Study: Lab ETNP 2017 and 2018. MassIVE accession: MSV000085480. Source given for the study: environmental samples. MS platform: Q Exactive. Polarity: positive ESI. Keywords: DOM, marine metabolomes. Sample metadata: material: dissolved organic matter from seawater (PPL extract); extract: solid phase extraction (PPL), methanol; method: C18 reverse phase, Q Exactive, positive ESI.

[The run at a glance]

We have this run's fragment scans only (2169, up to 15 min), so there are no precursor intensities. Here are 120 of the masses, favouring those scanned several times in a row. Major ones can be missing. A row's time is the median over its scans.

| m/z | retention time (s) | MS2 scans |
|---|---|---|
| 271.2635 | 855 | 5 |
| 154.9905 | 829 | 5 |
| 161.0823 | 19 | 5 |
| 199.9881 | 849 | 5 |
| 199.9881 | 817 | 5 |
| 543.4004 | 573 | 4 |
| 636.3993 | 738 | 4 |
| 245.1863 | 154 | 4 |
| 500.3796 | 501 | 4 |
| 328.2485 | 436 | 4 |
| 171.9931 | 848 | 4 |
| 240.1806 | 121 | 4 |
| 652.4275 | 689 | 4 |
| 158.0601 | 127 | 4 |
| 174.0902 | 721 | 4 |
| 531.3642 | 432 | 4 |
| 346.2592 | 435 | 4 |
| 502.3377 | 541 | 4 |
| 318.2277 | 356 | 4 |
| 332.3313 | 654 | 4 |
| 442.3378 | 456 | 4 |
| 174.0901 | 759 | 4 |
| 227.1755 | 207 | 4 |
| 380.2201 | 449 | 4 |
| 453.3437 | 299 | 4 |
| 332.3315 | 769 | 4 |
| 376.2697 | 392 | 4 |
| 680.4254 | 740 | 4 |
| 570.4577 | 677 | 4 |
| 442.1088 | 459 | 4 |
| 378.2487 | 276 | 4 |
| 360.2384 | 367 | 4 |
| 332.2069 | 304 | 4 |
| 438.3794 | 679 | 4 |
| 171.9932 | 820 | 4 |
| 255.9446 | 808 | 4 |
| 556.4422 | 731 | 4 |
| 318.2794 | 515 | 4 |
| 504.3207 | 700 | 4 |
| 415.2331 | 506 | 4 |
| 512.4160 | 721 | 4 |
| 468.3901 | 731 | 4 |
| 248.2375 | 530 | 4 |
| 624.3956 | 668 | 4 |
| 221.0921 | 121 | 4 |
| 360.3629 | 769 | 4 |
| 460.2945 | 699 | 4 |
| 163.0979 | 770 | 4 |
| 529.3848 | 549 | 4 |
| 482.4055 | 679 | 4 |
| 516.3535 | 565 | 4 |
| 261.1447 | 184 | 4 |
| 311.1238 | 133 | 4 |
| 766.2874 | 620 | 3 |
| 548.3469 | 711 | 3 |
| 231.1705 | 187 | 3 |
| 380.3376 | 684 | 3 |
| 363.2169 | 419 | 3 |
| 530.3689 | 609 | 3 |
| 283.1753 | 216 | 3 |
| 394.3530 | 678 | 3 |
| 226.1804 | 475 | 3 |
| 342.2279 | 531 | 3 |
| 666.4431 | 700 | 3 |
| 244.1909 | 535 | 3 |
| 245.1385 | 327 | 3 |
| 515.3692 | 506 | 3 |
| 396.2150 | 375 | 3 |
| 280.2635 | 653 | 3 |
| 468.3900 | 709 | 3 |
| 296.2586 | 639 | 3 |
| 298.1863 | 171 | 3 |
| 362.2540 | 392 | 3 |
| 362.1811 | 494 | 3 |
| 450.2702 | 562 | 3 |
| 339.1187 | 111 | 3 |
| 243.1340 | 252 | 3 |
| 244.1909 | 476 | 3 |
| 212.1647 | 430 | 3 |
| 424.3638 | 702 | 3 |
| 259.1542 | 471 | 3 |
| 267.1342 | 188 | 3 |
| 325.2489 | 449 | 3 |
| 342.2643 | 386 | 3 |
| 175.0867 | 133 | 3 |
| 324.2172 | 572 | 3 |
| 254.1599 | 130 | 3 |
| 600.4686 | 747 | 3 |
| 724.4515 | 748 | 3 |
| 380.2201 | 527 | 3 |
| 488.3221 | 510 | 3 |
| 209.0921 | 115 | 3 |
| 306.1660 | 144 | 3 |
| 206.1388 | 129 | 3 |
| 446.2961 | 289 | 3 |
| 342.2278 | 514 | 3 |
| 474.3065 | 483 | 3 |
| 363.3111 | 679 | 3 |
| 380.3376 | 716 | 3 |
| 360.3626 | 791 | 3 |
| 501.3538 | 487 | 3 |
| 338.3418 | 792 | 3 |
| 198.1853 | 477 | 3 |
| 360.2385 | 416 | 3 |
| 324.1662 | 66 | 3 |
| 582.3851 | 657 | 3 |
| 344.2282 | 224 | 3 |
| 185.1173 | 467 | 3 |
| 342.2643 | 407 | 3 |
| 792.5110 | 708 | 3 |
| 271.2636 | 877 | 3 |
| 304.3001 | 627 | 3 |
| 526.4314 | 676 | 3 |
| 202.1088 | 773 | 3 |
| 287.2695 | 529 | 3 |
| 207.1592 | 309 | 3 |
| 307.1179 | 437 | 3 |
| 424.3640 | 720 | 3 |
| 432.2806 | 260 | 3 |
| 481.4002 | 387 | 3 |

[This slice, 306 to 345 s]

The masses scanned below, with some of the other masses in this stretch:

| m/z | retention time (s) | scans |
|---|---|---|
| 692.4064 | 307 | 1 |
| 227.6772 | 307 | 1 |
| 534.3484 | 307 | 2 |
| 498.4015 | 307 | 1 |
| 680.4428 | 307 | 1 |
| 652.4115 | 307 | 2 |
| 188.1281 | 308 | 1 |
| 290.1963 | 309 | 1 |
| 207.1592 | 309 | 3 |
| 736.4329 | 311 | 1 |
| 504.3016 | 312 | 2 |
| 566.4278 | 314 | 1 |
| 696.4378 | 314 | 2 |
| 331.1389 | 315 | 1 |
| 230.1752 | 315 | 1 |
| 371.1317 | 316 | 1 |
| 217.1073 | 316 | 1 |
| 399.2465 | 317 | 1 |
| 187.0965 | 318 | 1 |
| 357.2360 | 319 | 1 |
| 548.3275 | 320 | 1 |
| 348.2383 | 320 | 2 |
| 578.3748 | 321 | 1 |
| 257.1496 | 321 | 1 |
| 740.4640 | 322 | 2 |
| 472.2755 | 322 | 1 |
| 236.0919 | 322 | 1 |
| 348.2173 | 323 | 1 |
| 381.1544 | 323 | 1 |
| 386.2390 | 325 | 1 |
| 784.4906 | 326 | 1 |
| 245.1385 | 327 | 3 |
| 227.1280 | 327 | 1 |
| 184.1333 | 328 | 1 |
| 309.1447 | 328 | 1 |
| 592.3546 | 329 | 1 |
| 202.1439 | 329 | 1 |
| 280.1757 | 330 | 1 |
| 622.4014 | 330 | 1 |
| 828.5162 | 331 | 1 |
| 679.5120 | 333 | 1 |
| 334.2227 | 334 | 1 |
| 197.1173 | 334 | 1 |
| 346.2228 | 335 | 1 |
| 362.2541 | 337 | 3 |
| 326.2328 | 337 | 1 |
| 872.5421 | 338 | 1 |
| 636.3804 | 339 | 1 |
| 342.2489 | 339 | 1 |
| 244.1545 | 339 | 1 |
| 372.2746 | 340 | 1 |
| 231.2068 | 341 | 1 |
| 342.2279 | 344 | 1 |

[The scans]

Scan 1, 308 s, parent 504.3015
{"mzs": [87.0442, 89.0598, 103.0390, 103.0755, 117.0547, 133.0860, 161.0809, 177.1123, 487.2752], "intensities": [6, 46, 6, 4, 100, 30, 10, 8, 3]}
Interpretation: Likely COC(=O)COCCOCCOCCOCCOCCOCCOCCOCCOCCO (C21H42O12, [M+NH4]+). Estimated probability 0.78. Class: Carboxylic acids and derivatives.
Peak assignments: m/z 87.0442 C4H7O2+ | m/z 89.0598 C4H9O2+ (*CCOCCO) | m/z 103.0390 C4H7O3+ | m/z 103.0755 C5H11O2+ | m/z 117.0547 C5H9O3+ | m/z 133.0860 C6H13O3+ (*CCOCCOCCO) | m/z 161.0809 C7H13O4+ | m/z 177.1123 C8H17O4+ (*CCOCCOCCOCCO)
Possible structures for C21H42O12 [M+NH4]+ (probability): COC(=O)COCCOCCOCCOCCOCCOCCOCCOCCOCCO: 78% | other: 22%

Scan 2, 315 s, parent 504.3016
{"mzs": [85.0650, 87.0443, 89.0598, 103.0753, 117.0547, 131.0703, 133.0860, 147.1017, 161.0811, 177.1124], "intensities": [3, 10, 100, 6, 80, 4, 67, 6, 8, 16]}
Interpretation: Ion C21H46NO12+, likely [M+NH4]+ of C21H42O12; structure open. Estimated probability 0.95.
Peak assignments: m/z 87.0443 C4H7O2+ | m/z 89.0598 C4H9O2+ | m/z 103.0753 C5H11O2+ | m/z 117.0547 C5H9O3+ | m/z 133.0860 C6H13O3+ | m/z 147.1017 C7H15O3+ | m/z 161.0811 C7H13O4+ | m/z 177.1124 C8H17O4+
Possible structures for C21H42O12 [M+NH4]+ (probability): O=C(O)CCOCCOCCOCCOCCOCCOCCOCCOCCOCCO: 7% | COC(=O)COCCOCCOCCOCCOCCOCCOCCOCCOCCO: 7% | other: 86%

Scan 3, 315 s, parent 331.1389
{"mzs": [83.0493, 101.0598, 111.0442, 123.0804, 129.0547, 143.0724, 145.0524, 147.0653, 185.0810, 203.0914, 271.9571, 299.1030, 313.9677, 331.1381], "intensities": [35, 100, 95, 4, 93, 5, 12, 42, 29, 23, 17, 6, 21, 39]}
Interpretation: Best ion formula, uncertain: C15H23O8+. Estimated probability 0.59.
Peak assignments: m/z 83.0493 C5H7O+ | m/z 101.0598 C5H9O2+ | m/z 111.0442 C6H7O2+ | m/z 129.0547 C6H9O3+ | m/z 147.0653 C6H11O4+ (C9H12O4 lost) | m/z 185.0810 C9H13O4+ (C6H10O4 lost) | m/z 203.0914 C9H15O5+ (C6H8O3 lost) | m/z 331.1381 C15H23O8+ (precursor)

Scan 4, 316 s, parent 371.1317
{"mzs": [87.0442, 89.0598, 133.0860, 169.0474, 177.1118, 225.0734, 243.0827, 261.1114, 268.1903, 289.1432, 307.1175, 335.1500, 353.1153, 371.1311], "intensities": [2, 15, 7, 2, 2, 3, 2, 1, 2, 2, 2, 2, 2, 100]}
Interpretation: Best ion formula, uncertain: C15H24NaO9+. Another ion of the same compound would help confirm this. Estimated probability 0.72.
Peak assignments: m/z 87.0442 C4H7O2+ | m/z 89.0598 C4H9O2+ | m/z 133.0860 C6H13O3+ | m/z 169.0474 C6H10NaO4+ | m/z 177.1118 C8H17O4+ (C7H7NaO5 lost) | m/z 225.0734 C9H14NaO5+ (C6H10O4 lost) | m/z 371.1311 C15H24NaO9+ (precursor)

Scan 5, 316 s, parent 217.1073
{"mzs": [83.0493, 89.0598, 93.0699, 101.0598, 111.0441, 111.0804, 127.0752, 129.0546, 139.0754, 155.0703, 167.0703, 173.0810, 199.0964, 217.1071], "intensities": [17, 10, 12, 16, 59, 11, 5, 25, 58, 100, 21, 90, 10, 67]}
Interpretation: Ion formula C10H17O5+; adduct and structure open. Estimated probability 0.98.
Peak assignments: m/z 83.0493 C5H7O+ (C5H10O4 lost) | m/z 89.0598 C4H9O2+ (C6H8O3 lost) | m/z 93.0699 C7H9+ (C3H8O5 lost) | m/z 101.0598 C5H9O2+ (C5H8O3 lost) | m/z 111.0441 C6H7O2+ (C4H10O3 lost) | m/z 111.0804 C7H11O+ (C3H6O4 lost) | m/z 127.0752 C7H11O2+ (C3H6O3 lost) | m/z 129.0546 C6H9O3+ (C4H8O2 lost) | m/z 139.0754 C8H11O2+ (C2H6O3 lost) | m/z 155.0703 C8H11O3+ (C2H6O2 lost) | m/z 167.0703 C9H11O3+ | m/z 173.0810 C8H13O4+ (C2H4O lost) | m/z 199.0964 C10H15O4+ (H2O lost) | m/z 217.1071 C10H17O5+ (precursor)

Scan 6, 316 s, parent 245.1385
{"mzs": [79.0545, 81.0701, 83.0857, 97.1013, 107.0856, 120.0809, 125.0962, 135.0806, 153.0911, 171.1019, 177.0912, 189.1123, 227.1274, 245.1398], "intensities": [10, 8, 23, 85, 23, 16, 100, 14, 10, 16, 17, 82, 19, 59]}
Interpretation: Best formula C12H20O5 as [M+H]+; not identified further.
Peak assignments: m/z 79.0545 C6H7+ (C6H14O5 lost) | m/z 81.0701 C6H9+ (C6H12O5 lost) | m/z 83.0857 C6H11+ (C6H10O5 lost) | m/z 97.1013 C7H13+ (C5H8O5 lost) | m/z 107.0856 C8H11+ (C4H10O5 lost) | m/z 125.0962 C8H13O+ (C4H8O4 lost) | m/z 135.0806 C9H11O+ | m/z 153.0911 C9H13O2+ (C3H8O3 lost) | m/z 171.1019 C9H15O3+ (C3H6O2 lost) | m/z 177.0912 C11H13O2+ | m/z 189.1123 C9H17O4+ (C3H4O lost) | m/z 227.1274 C12H19O4+ (H2O lost) | m/z 245.1398 C12H21O5+ (precursor)

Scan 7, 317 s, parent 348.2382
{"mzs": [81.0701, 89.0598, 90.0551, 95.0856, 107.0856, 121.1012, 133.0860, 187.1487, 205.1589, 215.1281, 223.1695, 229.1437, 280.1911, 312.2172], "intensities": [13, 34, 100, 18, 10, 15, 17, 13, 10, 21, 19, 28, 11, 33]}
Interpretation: Ion C17H34NO6+, likely [M+H]+ of C17H33NO6; structure open. Estimated probability 0.75.
Peak assignments: m/z 81.0701 C6H9+ | m/z 89.0598 C4H9O2+ | m/z 90.0551 C3H8NO2+ | m/z 95.0856 C7H11+ | m/z 107.0856 C8H11+ | m/z 121.1012 C9H13+ | m/z 133.0860 C6H13O3+ | m/z 187.1487 C14H19+ | m/z 205.1589 C14H21O+ | m/z 215.1281 C11H19O4+ (C6H15NO2 lost) | m/z 223.1695 C14H23O2+ | m/z 229.1437 C12H21O4+ (C5H13NO2 lost) | m/z 280.1911 C16H26NO3+ | m/z 312.2172 C17H30NO4+ (2 H2O lost)

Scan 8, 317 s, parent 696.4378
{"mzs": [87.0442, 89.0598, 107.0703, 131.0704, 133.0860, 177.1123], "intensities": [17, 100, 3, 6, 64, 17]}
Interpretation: Likely HO-PEG15-OH, OCCOCCOCCOCCOCCOCCOCCOCCOCCOCCOCCOCCOCCOCCOCCO (C30H62O16, [M+NH4]+). Estimated probability 0.89. Class: Organooxygen compounds.
Peak assignments: m/z 87.0442 C4H7O2+ | m/z 89.0598 C4H9O2+ (*CCOCCO) | m/z 131.0704 C6H11O3+ | m/z 133.0860 C6H13O3+ (*CCOCCOCCO) | m/z 177.1123 C8H17O4+ (*CCOCCOCCOCCO)
Possible structures for C30H62O16 [M+NH4]+ (probability): HO-PEG15-OH, OCCOCCOCCOCCOCCOCCOCCOCCOCCOCCOCCOCCOCCOCCOCCO: 89% | other: 11%

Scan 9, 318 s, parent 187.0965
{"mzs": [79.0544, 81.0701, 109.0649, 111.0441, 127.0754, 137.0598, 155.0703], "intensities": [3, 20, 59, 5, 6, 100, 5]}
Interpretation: Ion formula C9H15O4+; adduct and structure open. Estimated probability 1.00.
Peak assignments: m/z 81.0701 C6H9+ (C3H6O4 lost) | m/z 109.0649 C7H9O+ (C2H6O3 lost) | m/z 111.0441 C6H7O2+ (C3H8O2 lost) | m/z 127.0754 C7H11O2+ (C2H4O2 lost) | m/z 137.0598 C8H9O2+ | m/z 155.0703 C8H11O3+ (CH4O lost)

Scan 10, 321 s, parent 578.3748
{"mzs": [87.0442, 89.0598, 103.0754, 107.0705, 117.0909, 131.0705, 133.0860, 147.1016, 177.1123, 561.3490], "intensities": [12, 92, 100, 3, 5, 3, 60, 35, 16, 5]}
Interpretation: Likely COCCOCCOCCOCCOCCOCCOCCOCCOCCOCCOCCOCCO (C25H52O13, [M+NH4]+). Estimated probability 0.70. Class: Organooxygen compounds.
Peak assignments: m/z 87.0442 C4H7O2+ | m/z 89.0598 C4H9O2+ | m/z 103.0754 C5H11O2+ (*CCOCCOC) | m/z 117.0909 C6H13O2+ | m/z 133.0860 C6H13O3+ | m/z 147.1016 C7H15O3+ (*CCOCCOCCOC) | m/z 177.1123 C8H17O4+ | m/z 561.3490 C25H53O13+ (NH3 lost)
Possible structures for C25H52O13 [M+NH4]+ (probability): COCCOCCOCCOCCOCCOCCOCCOCCOCCOCCOCCOCCO: 70% | other: 30%

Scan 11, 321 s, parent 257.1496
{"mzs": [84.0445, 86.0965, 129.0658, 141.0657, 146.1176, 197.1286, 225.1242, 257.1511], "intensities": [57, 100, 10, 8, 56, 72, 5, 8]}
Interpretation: Ion C12H21N2O4+, likely [M+H]+ of C12H20N2O4; structure open. Estimated probability 0.71.
Peak assignments: m/z 84.0445 C4H6NO+ (C8H15NO3 lost) | m/z 86.0965 C5H12N+ (C7H9NO4 lost) | m/z 129.0658 C5H9N2O2+ (C7H12O2 lost) | m/z 141.0657 C6H9N2O2+ (C6H12O2 lost) | m/z 146.1176 C7H16NO2+ (C5H5NO2 lost) | m/z 197.1286 C10H17N2O2+ (C2H4O2 lost) | m/z 225.1242 C11H17N2O3+ (CH4O lost) | m/z 257.1511 C12H21N2O4+ (precursor)
Possible structures for C12H20N2O4 [M+H]+ (probability): Pyroglutamylleucine methyl ester, COC(=O)C(CC(C)C)NC(=O)C1CCC(=O)N1: 18% | other: 82%

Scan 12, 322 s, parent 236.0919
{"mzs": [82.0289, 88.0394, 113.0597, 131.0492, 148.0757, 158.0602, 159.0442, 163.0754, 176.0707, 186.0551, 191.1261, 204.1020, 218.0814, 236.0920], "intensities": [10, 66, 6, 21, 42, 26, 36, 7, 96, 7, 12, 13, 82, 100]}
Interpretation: Ion formula C12H14NO4+; adduct and structure open. Estimated probability 0.99.
Peak assignments: m/z 82.0289 C4H4NO+ (C8H10O3 lost) | m/z 88.0394 C3H6NO2+ (C9H8O2 lost) | m/z 113.0597 C6H9O2+ (C6H5NO2 lost) | m/z 131.0492 C9H7O+ (C3H7NO3 lost) | m/z 148.0757 C9H10NO+ (C3H4O3 lost) | m/z 158.0602 C10H8NO+ (C2H6O3 lost) | m/z 159.0442 C10H7O2+ (C2H7NO2 lost) | m/z 163.0754 C10H11O2+ (C2H3NO2 lost) | m/z 176.0707 C10H10NO2+ (C2H4O2 lost) | m/z 186.0551 C11H8NO2+ | m/z 218.0814 C12H12NO3+ (H2O lost) | m/z 236.0920 C12H14NO4+ (precursor)

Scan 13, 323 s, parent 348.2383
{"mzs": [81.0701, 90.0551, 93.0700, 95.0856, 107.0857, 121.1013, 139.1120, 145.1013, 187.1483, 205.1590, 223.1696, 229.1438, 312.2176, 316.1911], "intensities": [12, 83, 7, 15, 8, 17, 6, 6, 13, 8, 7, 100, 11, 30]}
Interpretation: Ion C17H34NO6+, likely [M+H]+ of C17H33NO6; structure open. Estimated probability 0.76.
Peak assignments: m/z 81.0701 C6H9+ | m/z 90.0551 C3H8NO2+ | m/z 93.0700 C7H9+ | m/z 95.0856 C7H11+ | m/z 107.0857 C8H11+ | m/z 121.1013 C9H13+ | m/z 139.1120 C9H15O+ | m/z 145.1013 C11H13+ | m/z 187.1483 C14H19+ | m/z 205.1590 C14H21O+ | m/z 223.1696 C14H23O2+ | m/z 229.1438 C12H21O4+ (C5H13NO2 lost) | m/z 312.2176 C17H30NO4+ (2 H2O lost)

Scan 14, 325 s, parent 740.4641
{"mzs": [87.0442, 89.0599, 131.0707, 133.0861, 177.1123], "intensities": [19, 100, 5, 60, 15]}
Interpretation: Likely HO-PEG16-OH, OCCOCCOCCOCCOCCOCCOCCOCCOCCOCCOCCOCCOCCOCCOCCOCCO (C32H66O17, [M+NH4]+). Estimated probability 0.84.
Peak assignments: m/z 87.0442 C4H7O2+ | m/z 89.0599 C4H9O2+ (*CCOCCO) | m/z 131.0707 C6H11O3+ | m/z 133.0861 C6H13O3+ (*CCOCCOCCO) | m/z 177.1123 C8H17O4+ (*CCOCCOCCOCCO)
Possible structures for C32H66O17 [M+NH4]+ (probability): HO-PEG16-OH, OCCOCCOCCOCCOCCOCCOCCOCCOCCOCCOCCOCCOCCOCCOCCOCCO: 84% | other: 16%

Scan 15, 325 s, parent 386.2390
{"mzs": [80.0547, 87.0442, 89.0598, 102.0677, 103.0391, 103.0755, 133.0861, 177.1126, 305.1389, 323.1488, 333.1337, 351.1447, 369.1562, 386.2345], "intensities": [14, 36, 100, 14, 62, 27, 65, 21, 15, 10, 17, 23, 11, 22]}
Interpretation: Ion C16H36NO9+, likely [M+NH4]+ of C16H32O9; structure open. Estimated probability 0.98.
Peak assignments: m/z 87.0442 C4H7O2+ | m/z 89.0598 C4H9O2+ | m/z 103.0391 C4H7O3+ | m/z 103.0755 C5H11O2+ | m/z 133.0861 C6H13O3+ | m/z 177.1126 C8H17O4+ | m/z 386.2345 C16H36NO9+ (precursor)

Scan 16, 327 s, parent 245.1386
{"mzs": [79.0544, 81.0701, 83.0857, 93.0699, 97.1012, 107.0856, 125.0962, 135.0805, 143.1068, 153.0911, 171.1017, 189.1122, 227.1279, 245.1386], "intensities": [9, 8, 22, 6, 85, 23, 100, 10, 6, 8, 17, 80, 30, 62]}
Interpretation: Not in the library, but it fragments like Diethyl 2-methyl-3-oxosuccinate (CCOC(=O)C(=O)C(C)C(=O)OCC) offset by +42.0470 = +C3H6. So [M+H]+ of C12H20O5. Treat the relationship as a lead only.
Peak assignments: m/z 79.0544 C6H7+ (C6H14O5 lost) | m/z 81.0701 C6H9+ (C6H12O5 lost) | m/z 83.0857 C6H11+ (C6H10O5 lost) | m/z 93.0699 C7H9+ (C5H12O5 lost) | m/z 97.1012 C7H13+ (C5H8O5 lost) | m/z 107.0856 C8H11+ (C4H10O5 lost) | m/z 125.0962 C8H13O+ (C4H8O4 lost) | m/z 135.0805 C9H11O+ | m/z 153.0911 C9H13O2+ (C3H8O3 lost) | m/z 171.1017 C9H15O3+ (C3H6O2 lost) | m/z 189.1122 C9H17O4+ (C3H4O lost) | m/z 245.1386 C12H21O5+ (precursor)

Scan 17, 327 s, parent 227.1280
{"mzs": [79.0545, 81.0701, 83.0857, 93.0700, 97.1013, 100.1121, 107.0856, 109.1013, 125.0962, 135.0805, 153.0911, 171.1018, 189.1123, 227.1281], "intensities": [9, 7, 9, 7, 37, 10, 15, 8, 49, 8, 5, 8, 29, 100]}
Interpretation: Comes out with scan 6, and together they fit one molecule, C12H20O5, as [M+H]+ there and [M+H-H2O]+ here. That would make the ion C12H19O4+.
Peak assignments: m/z 79.0545 C6H7+ (C6H12O4 lost) | m/z 81.0701 C6H9+ (C6H10O4 lost) | m/z 83.0857 C6H11+ (C6H8O4 lost) | m/z 93.0700 C7H9+ (C5H10O4 lost) | m/z 97.1013 C7H13+ (C5H6O4 lost) | m/z 107.0856 C8H11+ (C4H8O4 lost) | m/z 109.1013 C8H13+ (C4H6O4 lost) | m/z 125.0962 C8H13O+ (C4H6O3 lost) | m/z 135.0805 C9H11O+ (C3H8O3 lost) | m/z 153.0911 C9H13O2+ (C3H6O2 lost) | m/z 171.1018 C9H15O3+ (C3H4O lost) | m/z 189.1123 C9H17O4+ (C3H2 lost) | m/z 227.1281 C12H19O4+ (precursor)

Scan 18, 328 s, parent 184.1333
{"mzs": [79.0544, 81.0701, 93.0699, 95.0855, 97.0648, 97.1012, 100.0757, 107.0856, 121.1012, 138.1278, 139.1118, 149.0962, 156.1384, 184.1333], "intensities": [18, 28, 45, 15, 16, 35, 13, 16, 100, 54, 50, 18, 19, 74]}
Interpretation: Level 3: related to the [M+H-H2O]+ ion of Sebacic acid, O=C(O)CCCCCCCCC(=O)O, with +HN -O (-0.9840 Da). That gives C10H18NO2+. The formula is firmer than the structure.
Peak assignments: m/z 79.0544 C6H7+ (C4H11NO2 lost) | m/z 81.0701 C6H9+ (C4H9NO2 lost) | m/z 93.0699 C7H9+ (C3H9NO2 lost) | m/z 95.0855 C7H11+ (C3H7NO2 lost) | m/z 97.0648 C6H9O+ (C4H9NO lost) | m/z 97.1012 C7H13+ (C3H5NO2 lost) | m/z 107.0856 C8H11+ (C2H7NO2 lost) | m/z 121.1012 C9H13+ (CH5NO2 lost) | m/z 138.1278 C9H16N+ (CH2O2 lost) | m/z 139.1118 C9H15O+ (CH3NO lost) | m/z 149.0962 C10H13O+ (H2O + NH3 lost) | m/z 156.1384 C9H18NO+ (CO lost) | m/z 184.1333 C10H18NO2+ (precursor)

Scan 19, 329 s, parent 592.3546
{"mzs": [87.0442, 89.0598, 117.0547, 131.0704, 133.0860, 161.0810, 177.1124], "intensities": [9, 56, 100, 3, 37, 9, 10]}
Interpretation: Likely COC(=O)COCCOCCOCCOCCOCCOCCOCCOCCOCCOCCOCCO (C25H50O14, [M+NH4]+). Estimated probability 0.74.
Peak assignments: m/z 87.0442 C4H7O2+ | m/z 89.0598 C4H9O2+ (*CCOCCO) | m/z 117.0547 C5H9O3+ | m/z 133.0860 C6H13O3+ (*CCOCCOCCO) | m/z 161.0810 C7H13O4+ | m/z 177.1124 C8H17O4+ (*CCOCCOCCOCCO)
Possible structures for C25H50O14 [M+NH4]+ (probability): COC(=O)COCCOCCOCCOCCOCCOCCOCCOCCOCCOCCOCCO: 74% | other: 26%

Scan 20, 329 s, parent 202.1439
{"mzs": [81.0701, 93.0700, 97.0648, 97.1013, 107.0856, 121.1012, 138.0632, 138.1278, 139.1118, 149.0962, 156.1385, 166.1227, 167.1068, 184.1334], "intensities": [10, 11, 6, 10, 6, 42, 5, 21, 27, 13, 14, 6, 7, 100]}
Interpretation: Ion C10H20NO3+, likely [M+H]+ of C10H19NO3; structure open. Estimated probability 1.00. Class: Fatty Acyls.
Peak assignments: m/z 81.0701 C6H9+ (C4H11NO3 lost) | m/z 93.0700 C7H9+ | m/z 97.0648 C6H9O+ (C4H11NO2 lost) | m/z 97.1013 C7H13+ (C3H7NO3 lost) | m/z 107.0856 C8H11+ | m/z 121.1012 C9H13+ | m/z 138.1278 C9H16N+ (CH2O2 + H2O lost) | m/z 139.1118 C9H15O+ (CH5NO2 lost) | m/z 149.0962 C10H13O+ (2 H2O + NH3 lost) | m/z 156.1385 C9H18NO+ (CH2O2 lost) | m/z 166.1227 C10H16NO+ (2 H2O lost) | m/z 167.1068 C10H15O2+ (H2O + NH3 lost) | m/z 184.1334 C10H18NO2+ (H2O lost)
Possible structures for C10H19NO3 [M+H]+ (probability): 10-amino-10-oxodecanoic acid, NC(=O)CCCCCCCCC(=O)O: 37% | 8-amino-3,6-dimethyl-8-oxooctanoic acid, CC(CCC(C)CC(=O)O)CC(N)=O: 8% | other: 55%

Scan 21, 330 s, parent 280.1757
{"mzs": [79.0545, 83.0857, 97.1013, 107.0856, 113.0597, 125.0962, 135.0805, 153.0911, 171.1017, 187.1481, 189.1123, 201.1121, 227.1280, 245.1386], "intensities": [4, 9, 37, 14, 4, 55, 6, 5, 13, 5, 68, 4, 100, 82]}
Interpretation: Ion C12H26NO6+, likely [M+NH4]+ of C12H22O6; structure open. Estimated probability 0.98.
Peak assignments: m/z 79.0545 C6H7+ | m/z 83.0857 C6H11+ (C6H15NO6 lost) | m/z 97.1013 C7H13+ (C5H13NO6 lost) | m/z 107.0856 C8H11+ | m/z 113.0597 C6H9O2+ | m/z 125.0962 C8H13O+ | m/z 135.0805 C9H11O+ | m/z 153.0911 C9H13O2+ | m/z 171.1017 C9H15O3+ | m/z 189.1123 C9H17O4+ (C3H9NO2 lost) | m/z 201.1121 C10H17O4+ | m/z 227.1280 C12H19O4+ (2 H2O + NH3 lost) | m/z 245.1386 C12H21O5+ (H2O + NH3 lost)

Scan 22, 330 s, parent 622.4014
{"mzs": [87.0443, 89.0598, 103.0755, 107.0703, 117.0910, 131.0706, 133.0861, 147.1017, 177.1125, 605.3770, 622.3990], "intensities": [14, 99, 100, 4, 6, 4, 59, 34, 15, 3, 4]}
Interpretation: Tentatively COCCOCCOCCOCCOCCOCCOCCOCCOCCOCCOCCOCCOCCO (C27H56O14, [M+NH4]+). Estimated probability 0.64. Class: Organooxygen compounds.
Peak assignments: m/z 87.0443 C4H7O2+ | m/z 89.0598 C4H9O2+ | m/z 103.0755 C5H11O2+ | m/z 117.0910 C6H13O2+ | m/z 133.0861 C6H13O3+ | m/z 147.1017 C7H15O3+ | m/z 177.1125 C8H17O4+ | m/z 622.3990 C27H60NO14+ (precursor)
Possible structures for C27H56O14 [M+NH4]+ (probability): COCCOCCOCCOCCOCCOCCOCCOCCOCCOCCOCCOCCOCCO: 64% | other: 36%

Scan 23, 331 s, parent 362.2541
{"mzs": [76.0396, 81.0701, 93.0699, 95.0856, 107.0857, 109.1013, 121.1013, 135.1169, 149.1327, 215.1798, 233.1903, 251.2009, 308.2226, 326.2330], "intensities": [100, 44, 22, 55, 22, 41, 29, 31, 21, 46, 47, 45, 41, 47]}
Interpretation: Ion formula C18H36NO6+; adduct and structure open. Estimated probability 1.00. Class: Carboxylic acids and derivatives.
Peak assignments: m/z 76.0396 C2H6NO2+ | m/z 81.0701 C6H9+ | m/z 93.0699 C7H9+ | m/z 95.0856 C7H11+ | m/z 107.0857 C8H11+ | m/z 109.1013 C8H13+ | m/z 121.1013 C9H13+ | m/z 135.1169 C10H15+ | m/z 149.1327 C11H17+ | m/z 215.1798 C16H23+ | m/z 233.1903 C16H25O+ | m/z 251.2009 C16H27O2+ | m/z 308.2226 C18H30NO3+ (3 H2O lost) | m/z 326.2330 C18H32NO4+ (2 H2O lost)

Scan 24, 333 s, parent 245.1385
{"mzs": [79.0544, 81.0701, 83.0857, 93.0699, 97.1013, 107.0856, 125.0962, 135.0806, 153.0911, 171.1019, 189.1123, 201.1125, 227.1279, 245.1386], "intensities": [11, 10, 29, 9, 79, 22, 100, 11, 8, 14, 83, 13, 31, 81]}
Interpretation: Elutes with scan 21, and together they fit one molecule, C12H22O6, as [M+NH4]+ there and [M+H-H2O]+ here. So this ion is probably C12H21O5+.
Peak assignments: m/z 79.0544 C6H7+ (C6H14O5 lost) | m/z 81.0701 C6H9+ (C6H12O5 lost) | m/z 83.0857 C6H11+ (C6H10O5 lost) | m/z 93.0699 C7H9+ (C5H12O5 lost) | m/z 97.1013 C7H13+ (C5H8O5 lost) | m/z 107.0856 C8H11+ (C4H10O5 lost) | m/z 125.0962 C8H13O+ (C4H8O4 lost) | m/z 135.0806 C9H11O+ | m/z 153.0911 C9H13O2+ (C3H8O3 lost) | m/z 171.1019 C9H15O3+ (C3H6O2 lost) | m/z 189.1123 C9H17O4+ (C3H4O lost) | m/z 245.1386 C12H21O5+ (precursor)

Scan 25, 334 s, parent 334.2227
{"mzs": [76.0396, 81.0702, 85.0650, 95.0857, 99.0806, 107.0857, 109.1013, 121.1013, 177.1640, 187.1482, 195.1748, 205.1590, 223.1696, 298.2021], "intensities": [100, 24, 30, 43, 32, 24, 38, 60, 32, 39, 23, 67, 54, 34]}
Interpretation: Ion formula C16H32NO6+; adduct and structure open. Estimated probability 1.00. Class: Carboxylic acids and derivatives.
Peak assignments: m/z 76.0396 C2H6NO2+ | m/z 81.0702 C6H9+ | m/z 85.0650 C5H9O+ | m/z 95.0857 C7H11+ | m/z 99.0806 C6H11O+ | m/z 107.0857 C8H11+ | m/z 109.1013 C8H13+ | m/z 121.1013 C9H13+ | m/z 177.1640 C13H21+ | m/z 187.1482 C14H19+ | m/z 195.1748 C13H23O+ (C3H9NO5 lost) | m/z 205.1590 C14H21O+ | m/z 223.1696 C14H23O2+ | m/z 298.2021 C16H28NO4+ (2 H2O lost)

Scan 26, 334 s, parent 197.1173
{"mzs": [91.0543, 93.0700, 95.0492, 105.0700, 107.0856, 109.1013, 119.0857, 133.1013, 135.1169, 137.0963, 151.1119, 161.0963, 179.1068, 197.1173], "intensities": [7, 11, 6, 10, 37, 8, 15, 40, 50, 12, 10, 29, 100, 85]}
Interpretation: [M+H]+ of Loliolide (C11H16O3); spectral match. CC1(C)CC(O)CC2(C)OC(=O)C=C12.
Peak assignments: m/z 91.0543 C7H7+ (C4H10O3 lost) | m/z 93.0700 C7H9+ (C4H8O3 lost) | m/z 95.0492 C6H7O+ (C5H10O2 lost) | m/z 105.0700 C8H9+ (C3H8O3 lost) | m/z 107.0856 C8H11+ (C3H6O3 lost) | m/z 109.1013 C8H13+ (C3H4O3 lost) | m/z 119.0857 C9H11+ (C2H6O3 lost) | m/z 133.1013 C10H13+ (CH2O2 + H2O lost) | m/z 135.1169 C10H15+ (CH2O3 lost) | m/z 137.0963 C9H13O+ (C2H4O2 lost) | m/z 151.1119 C10H15O+ (CH2O2 lost) | m/z 161.0963 C11H13O+ (2 H2O lost) | m/z 179.1068 C11H15O2+ (H2O lost) | m/z 197.1173 C11H17O3+ (precursor)

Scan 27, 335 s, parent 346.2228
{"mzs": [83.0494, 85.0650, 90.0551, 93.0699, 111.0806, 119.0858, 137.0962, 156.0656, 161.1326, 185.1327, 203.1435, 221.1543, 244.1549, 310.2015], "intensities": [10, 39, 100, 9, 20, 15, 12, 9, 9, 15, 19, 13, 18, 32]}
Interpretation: Best ion formula, uncertain: C17H32NO6+. Estimated probability 0.87.
Peak assignments: m/z 83.0494 C5H7O+ | m/z 85.0650 C5H9O+ | m/z 90.0551 C3H8NO2+ | m/z 93.0699 C7H9+ | m/z 111.0806 C7H11O+ | m/z 119.0858 C9H11+ | m/z 137.0962 C9H13O+ | m/z 156.0656 C7H10NO3+ (C10H22O3 lost) | m/z 161.1326 C12H17+ | m/z 185.1327 C14H17+ | m/z 203.1435 C14H19O+ | m/z 221.1543 C14H21O2+ | m/z 244.1549 C12H22NO4+ (C5H10O2 lost) | m/z 310.2015 C17H28NO4+ (2 H2O lost)

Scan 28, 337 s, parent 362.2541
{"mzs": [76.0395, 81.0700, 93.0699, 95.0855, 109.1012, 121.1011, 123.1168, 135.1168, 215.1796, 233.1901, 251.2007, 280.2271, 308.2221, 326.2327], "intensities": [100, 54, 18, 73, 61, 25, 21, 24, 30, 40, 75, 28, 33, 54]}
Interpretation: Ion formula C18H36NO6+; adduct and structure open. Estimated probability 1.00.
Peak assignments: m/z 76.0395 C2H6NO2+ | m/z 81.0700 C6H9+ | m/z 93.0699 C7H9+ | m/z 95.0855 C7H11+ | m/z 109.1012 C8H13+ | m/z 121.1011 C9H13+ | m/z 123.1168 C9H15+ | m/z 135.1168 C10H15+ | m/z 215.1796 C16H23+ | m/z 233.1901 C16H25O+ | m/z 251.2007 C16H27O2+ | m/z 280.2271 C17H30NO2+ | m/z 308.2221 C18H30NO3+ (3 H2O lost) | m/z 326.2327 C18H32NO4+ (2 H2O lost)

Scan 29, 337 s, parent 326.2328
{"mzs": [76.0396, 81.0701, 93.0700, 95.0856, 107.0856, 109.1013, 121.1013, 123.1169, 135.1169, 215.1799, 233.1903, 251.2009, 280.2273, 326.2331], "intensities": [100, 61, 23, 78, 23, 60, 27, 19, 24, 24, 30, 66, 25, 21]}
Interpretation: Ion formula C18H32NO4+; adduct and structure open. Estimated probability 0.99. Class: Carboxylic acids and derivatives.
Peak assignments: m/z 76.0396 C2H6NO2+ | m/z 81.0701 C6H9+ | m/z 93.0700 C7H9+ | m/z 95.0856 C7H11+ | m/z 107.0856 C8H11+ | m/z 109.1013 C8H13+ | m/z 121.1013 C9H13+ | m/z 123.1169 C9H15+ | m/z 135.1169 C10H15+ (C8H17NO4 lost) | m/z 215.1799 C16H23+ | m/z 233.1903 C16H25O+ (C2H7NO3 lost) | m/z 251.2009 C16H27O2+ (C2H5NO2 lost) | m/z 280.2273 C17H30NO2+ (CH2O2 lost) | m/z 326.2331 C18H32NO4+ (precursor)

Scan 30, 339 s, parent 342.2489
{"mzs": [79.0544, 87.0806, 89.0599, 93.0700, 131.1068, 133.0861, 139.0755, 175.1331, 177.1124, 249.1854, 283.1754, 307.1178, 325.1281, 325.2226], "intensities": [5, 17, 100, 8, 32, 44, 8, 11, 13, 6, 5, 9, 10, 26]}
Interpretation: Tentatively CCCOCCOCCOCCOCCOCCOCCO (C15H32O7, [M+NH4]+). Estimated probability 0.62. Class: Organooxygen compounds.
Peak assignments: m/z 79.0544 C6H7+ | m/z 87.0806 C5H11O+ | m/z 89.0599 C4H9O2+ | m/z 93.0700 C7H9+ | m/z 131.1068 C7H15O2+ | m/z 133.0861 C6H13O3+ | m/z 139.0755 C8H11O2+ | m/z 175.1331 C9H19O3+ | m/z 177.1124 C8H17O4+ | m/z 283.1754 C12H27O7+ (C3H9N lost) | m/z 325.2226 C15H33O7+ (NH3 lost)
Possible structures for C15H32O7 [M+NH4]+ (probability): CCCOCCOCCOCCOCCOCCOCCO: 62% | other: 38%

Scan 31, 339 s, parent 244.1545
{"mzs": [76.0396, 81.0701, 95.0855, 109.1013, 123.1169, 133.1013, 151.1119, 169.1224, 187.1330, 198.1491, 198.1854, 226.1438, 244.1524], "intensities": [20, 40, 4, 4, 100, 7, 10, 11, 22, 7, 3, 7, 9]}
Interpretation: Ion formula C12H22NO4+; adduct and structure open. Estimated probability 0.99.
Peak assignments: m/z 76.0396 C2H6NO2+ (C10H16O2 lost) | m/z 81.0701 C6H9+ (C6H13NO4 lost) | m/z 109.1013 C8H13+ (C4H9NO4 lost) | m/z 123.1169 C9H15+ (C3H7NO4 lost) | m/z 133.1013 C10H13+ | m/z 151.1119 C10H15O+ (C2H7NO3 lost) | m/z 169.1224 C10H17O2+ (C2H5NO2 lost) | m/z 187.1330 C10H19O3+ (C2H3NO lost) | m/z 198.1491 C11H20NO2+ (CH2O2 lost) | m/z 226.1438 C12H20NO3+ (H2O lost) | m/z 244.1524 C12H22NO4+ (precursor)

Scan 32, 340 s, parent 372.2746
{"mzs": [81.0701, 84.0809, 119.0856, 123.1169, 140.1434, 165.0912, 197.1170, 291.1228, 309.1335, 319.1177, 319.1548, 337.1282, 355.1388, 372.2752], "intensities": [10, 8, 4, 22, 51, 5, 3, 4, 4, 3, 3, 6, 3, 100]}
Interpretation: Ion C20H38NO5+, likely [M+H]+ of C20H37NO5; structure open. Estimated probability 0.84.
Peak assignments: m/z 81.0701 C6H9+ | m/z 84.0809 C5H10N+ | m/z 119.0856 C9H11+ | m/z 123.1169 C9H15+ | m/z 140.1434 C9H18N+ | m/z 165.0912 C10H13O2+ | m/z 197.1170 C11H17O3+ (C9H21NO2 lost) | m/z 372.2752 C20H38NO5+ (precursor)
Possible structures for C20H37NO5 [M+H]+ (probability): COC(=O)CCCCC(O)CCCC(=O)OC1CC(C)(C)NC(C)(C)C1 (in silico): 11% | other: 89%

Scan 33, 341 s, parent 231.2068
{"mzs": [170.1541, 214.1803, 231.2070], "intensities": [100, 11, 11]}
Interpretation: Ion C12H27N2O2+, likely [M+H]+ of C12H26N2O2; structure open. Estimated probability 0.99.
Peak assignments: m/z 170.1541 C10H20NO+ (C2H7NO lost) | m/z 214.1803 C12H24NO2+ (NH3 lost) | m/z 231.2070 C12H27N2O2+ (precursor)
Possible structures for C12H26N2O2 [M+H]+ (probability): N-[2-(2-hydroxyethylamino)ethyl]octanamide, CCCCCCCC(=O)NCCNCCO: 15% | other: 85%

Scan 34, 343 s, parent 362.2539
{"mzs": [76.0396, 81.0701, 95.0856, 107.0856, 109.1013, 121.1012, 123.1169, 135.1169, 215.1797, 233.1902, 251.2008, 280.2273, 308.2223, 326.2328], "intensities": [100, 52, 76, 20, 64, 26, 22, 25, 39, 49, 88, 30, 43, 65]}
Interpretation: Ion formula C18H36NO6+; adduct and structure open. Estimated probability 1.00. Class: Carboxylic acids and derivatives.
Peak assignments: m/z 76.0396 C2H6NO2+ | m/z 81.0701 C6H9+ | m/z 95.0856 C7H11+ | m/z 107.0856 C8H11+ | m/z 109.1013 C8H13+ | m/z 121.1012 C9H13+ | m/z 123.1169 C9H15+ | m/z 135.1169 C10H15+ | m/z 215.1797 C16H23+ | m/z 233.1902 C16H25O+ | m/z 251.2008 C16H27O2+ | m/z 280.2273 C17H30NO2+ | m/z 308.2223 C18H30NO3+ (3 H2O lost) | m/z 326.2328 C18H32NO4+ (2 H2O lost)

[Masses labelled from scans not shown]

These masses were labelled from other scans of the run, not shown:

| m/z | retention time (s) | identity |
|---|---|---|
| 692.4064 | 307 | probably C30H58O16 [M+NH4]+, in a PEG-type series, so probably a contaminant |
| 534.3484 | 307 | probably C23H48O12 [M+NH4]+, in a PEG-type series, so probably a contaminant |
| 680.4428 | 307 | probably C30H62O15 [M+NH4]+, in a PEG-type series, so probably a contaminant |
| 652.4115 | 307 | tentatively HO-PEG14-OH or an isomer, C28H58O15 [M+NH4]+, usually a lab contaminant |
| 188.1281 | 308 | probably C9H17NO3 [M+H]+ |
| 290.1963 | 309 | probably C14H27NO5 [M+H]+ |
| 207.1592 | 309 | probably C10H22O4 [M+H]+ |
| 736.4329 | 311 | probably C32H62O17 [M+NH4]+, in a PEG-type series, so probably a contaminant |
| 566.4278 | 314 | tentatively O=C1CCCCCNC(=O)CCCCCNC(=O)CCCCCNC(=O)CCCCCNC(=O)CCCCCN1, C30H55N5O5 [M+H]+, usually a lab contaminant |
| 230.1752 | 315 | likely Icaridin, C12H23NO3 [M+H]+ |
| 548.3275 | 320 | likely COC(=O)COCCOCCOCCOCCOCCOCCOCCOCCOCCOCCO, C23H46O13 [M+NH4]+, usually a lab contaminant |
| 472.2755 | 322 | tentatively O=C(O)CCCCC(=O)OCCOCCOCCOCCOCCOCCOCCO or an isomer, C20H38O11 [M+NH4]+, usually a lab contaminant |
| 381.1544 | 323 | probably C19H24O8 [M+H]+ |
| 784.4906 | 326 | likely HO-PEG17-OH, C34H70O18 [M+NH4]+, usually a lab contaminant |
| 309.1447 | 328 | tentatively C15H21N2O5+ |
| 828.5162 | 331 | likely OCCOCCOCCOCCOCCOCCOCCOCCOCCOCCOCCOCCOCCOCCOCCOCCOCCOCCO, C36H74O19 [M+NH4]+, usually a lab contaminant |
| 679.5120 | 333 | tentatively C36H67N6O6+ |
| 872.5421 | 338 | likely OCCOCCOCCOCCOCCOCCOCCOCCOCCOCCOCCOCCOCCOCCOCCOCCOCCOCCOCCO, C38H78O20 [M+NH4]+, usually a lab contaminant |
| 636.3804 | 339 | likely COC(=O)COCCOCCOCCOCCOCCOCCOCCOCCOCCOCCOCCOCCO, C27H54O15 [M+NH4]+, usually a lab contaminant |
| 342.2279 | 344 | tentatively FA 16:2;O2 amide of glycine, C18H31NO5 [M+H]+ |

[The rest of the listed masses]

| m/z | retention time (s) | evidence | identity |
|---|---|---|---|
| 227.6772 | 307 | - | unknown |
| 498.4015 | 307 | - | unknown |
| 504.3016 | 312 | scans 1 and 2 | likely COC(=O)COCCOCCOCCOCCOCCOCCOCCOCCOCCO, C21H42O12 [M+NH4]+, usually a lab contaminant |
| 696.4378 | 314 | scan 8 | likely HO-PEG15-OH, C30H62O16 [M+NH4]+, usually a lab contaminant |
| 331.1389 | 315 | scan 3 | tentatively C15H23O8+ |
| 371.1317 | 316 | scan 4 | tentatively C15H24NaO9+ |
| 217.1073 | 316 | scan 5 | C10H17O5+ |
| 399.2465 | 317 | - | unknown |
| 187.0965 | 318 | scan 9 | C9H15O4+ |
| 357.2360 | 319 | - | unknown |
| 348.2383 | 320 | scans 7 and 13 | probably C17H33NO6 [M+H]+ |
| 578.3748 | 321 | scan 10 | likely COCCOCCOCCOCCOCCOCCOCCOCCOCCOCCOCCOCCO, C25H52O13 [M+NH4]+, usually a lab contaminant |
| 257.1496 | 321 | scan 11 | probably C12H20N2O4 [M+H]+ |
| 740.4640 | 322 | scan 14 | likely HO-PEG16-OH, C32H66O17 [M+NH4]+, usually a lab contaminant |
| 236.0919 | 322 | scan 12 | C12H14NO4+ |
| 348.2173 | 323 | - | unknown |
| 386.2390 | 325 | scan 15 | probably C16H32O9 [M+NH4]+ |
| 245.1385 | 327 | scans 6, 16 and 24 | probably C12H20O5 [M+H]+ |
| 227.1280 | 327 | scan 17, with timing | probably [M+H-H2O]+ of the molecule that gives 245.1385 (C12H20O5) |
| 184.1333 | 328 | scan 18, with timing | probably [M+H-H2O]+ of the molecule that gives 202.1439 (C10H19NO3) |
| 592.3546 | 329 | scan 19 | likely COC(=O)COCCOCCOCCOCCOCCOCCOCCOCCOCCOCCOCCO, C25H50O14 [M+NH4]+, usually a lab contaminant |
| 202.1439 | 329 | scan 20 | probably C10H19NO3 [M+H]+ |
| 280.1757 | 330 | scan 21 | probably C12H22O6 [M+NH4]+ |
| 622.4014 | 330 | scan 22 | tentatively COCCOCCOCCOCCOCCOCCOCCOCCOCCOCCOCCOCCOCCO, C27H56O14 [M+NH4]+, usually a lab contaminant |
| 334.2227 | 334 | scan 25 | C16H32NO6+ |
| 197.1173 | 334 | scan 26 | putatively Loliolide, C11H16O3 [M+H]+ |
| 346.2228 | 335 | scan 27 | tentatively C17H32NO6+ |
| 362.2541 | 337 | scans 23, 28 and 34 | C18H36NO6+ |
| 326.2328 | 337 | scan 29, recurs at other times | C18H32NO4+ (perhaps background, or a peak's tail) |
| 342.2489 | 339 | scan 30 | tentatively CCCOCCOCCOCCOCCOCCOCCO, C15H32O7 [M+NH4]+, usually a lab contaminant |
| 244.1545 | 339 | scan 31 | C12H22NO4+ |
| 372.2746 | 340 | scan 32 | probably C20H37NO5 [M+H]+ |
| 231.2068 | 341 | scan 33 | probably C12H26N2O2 [M+H]+ |

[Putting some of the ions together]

- At 327 s, 2 masses probably come from one molecule, C12H20O5: 245.1385 [M+H]+ and 227.1280 [M+H-H2O]+.
- At 329 s, 2 masses probably come from one molecule, C10H19NO3: 202.1439 [M+H]+ and 184.1333 [M+H-H2O]+.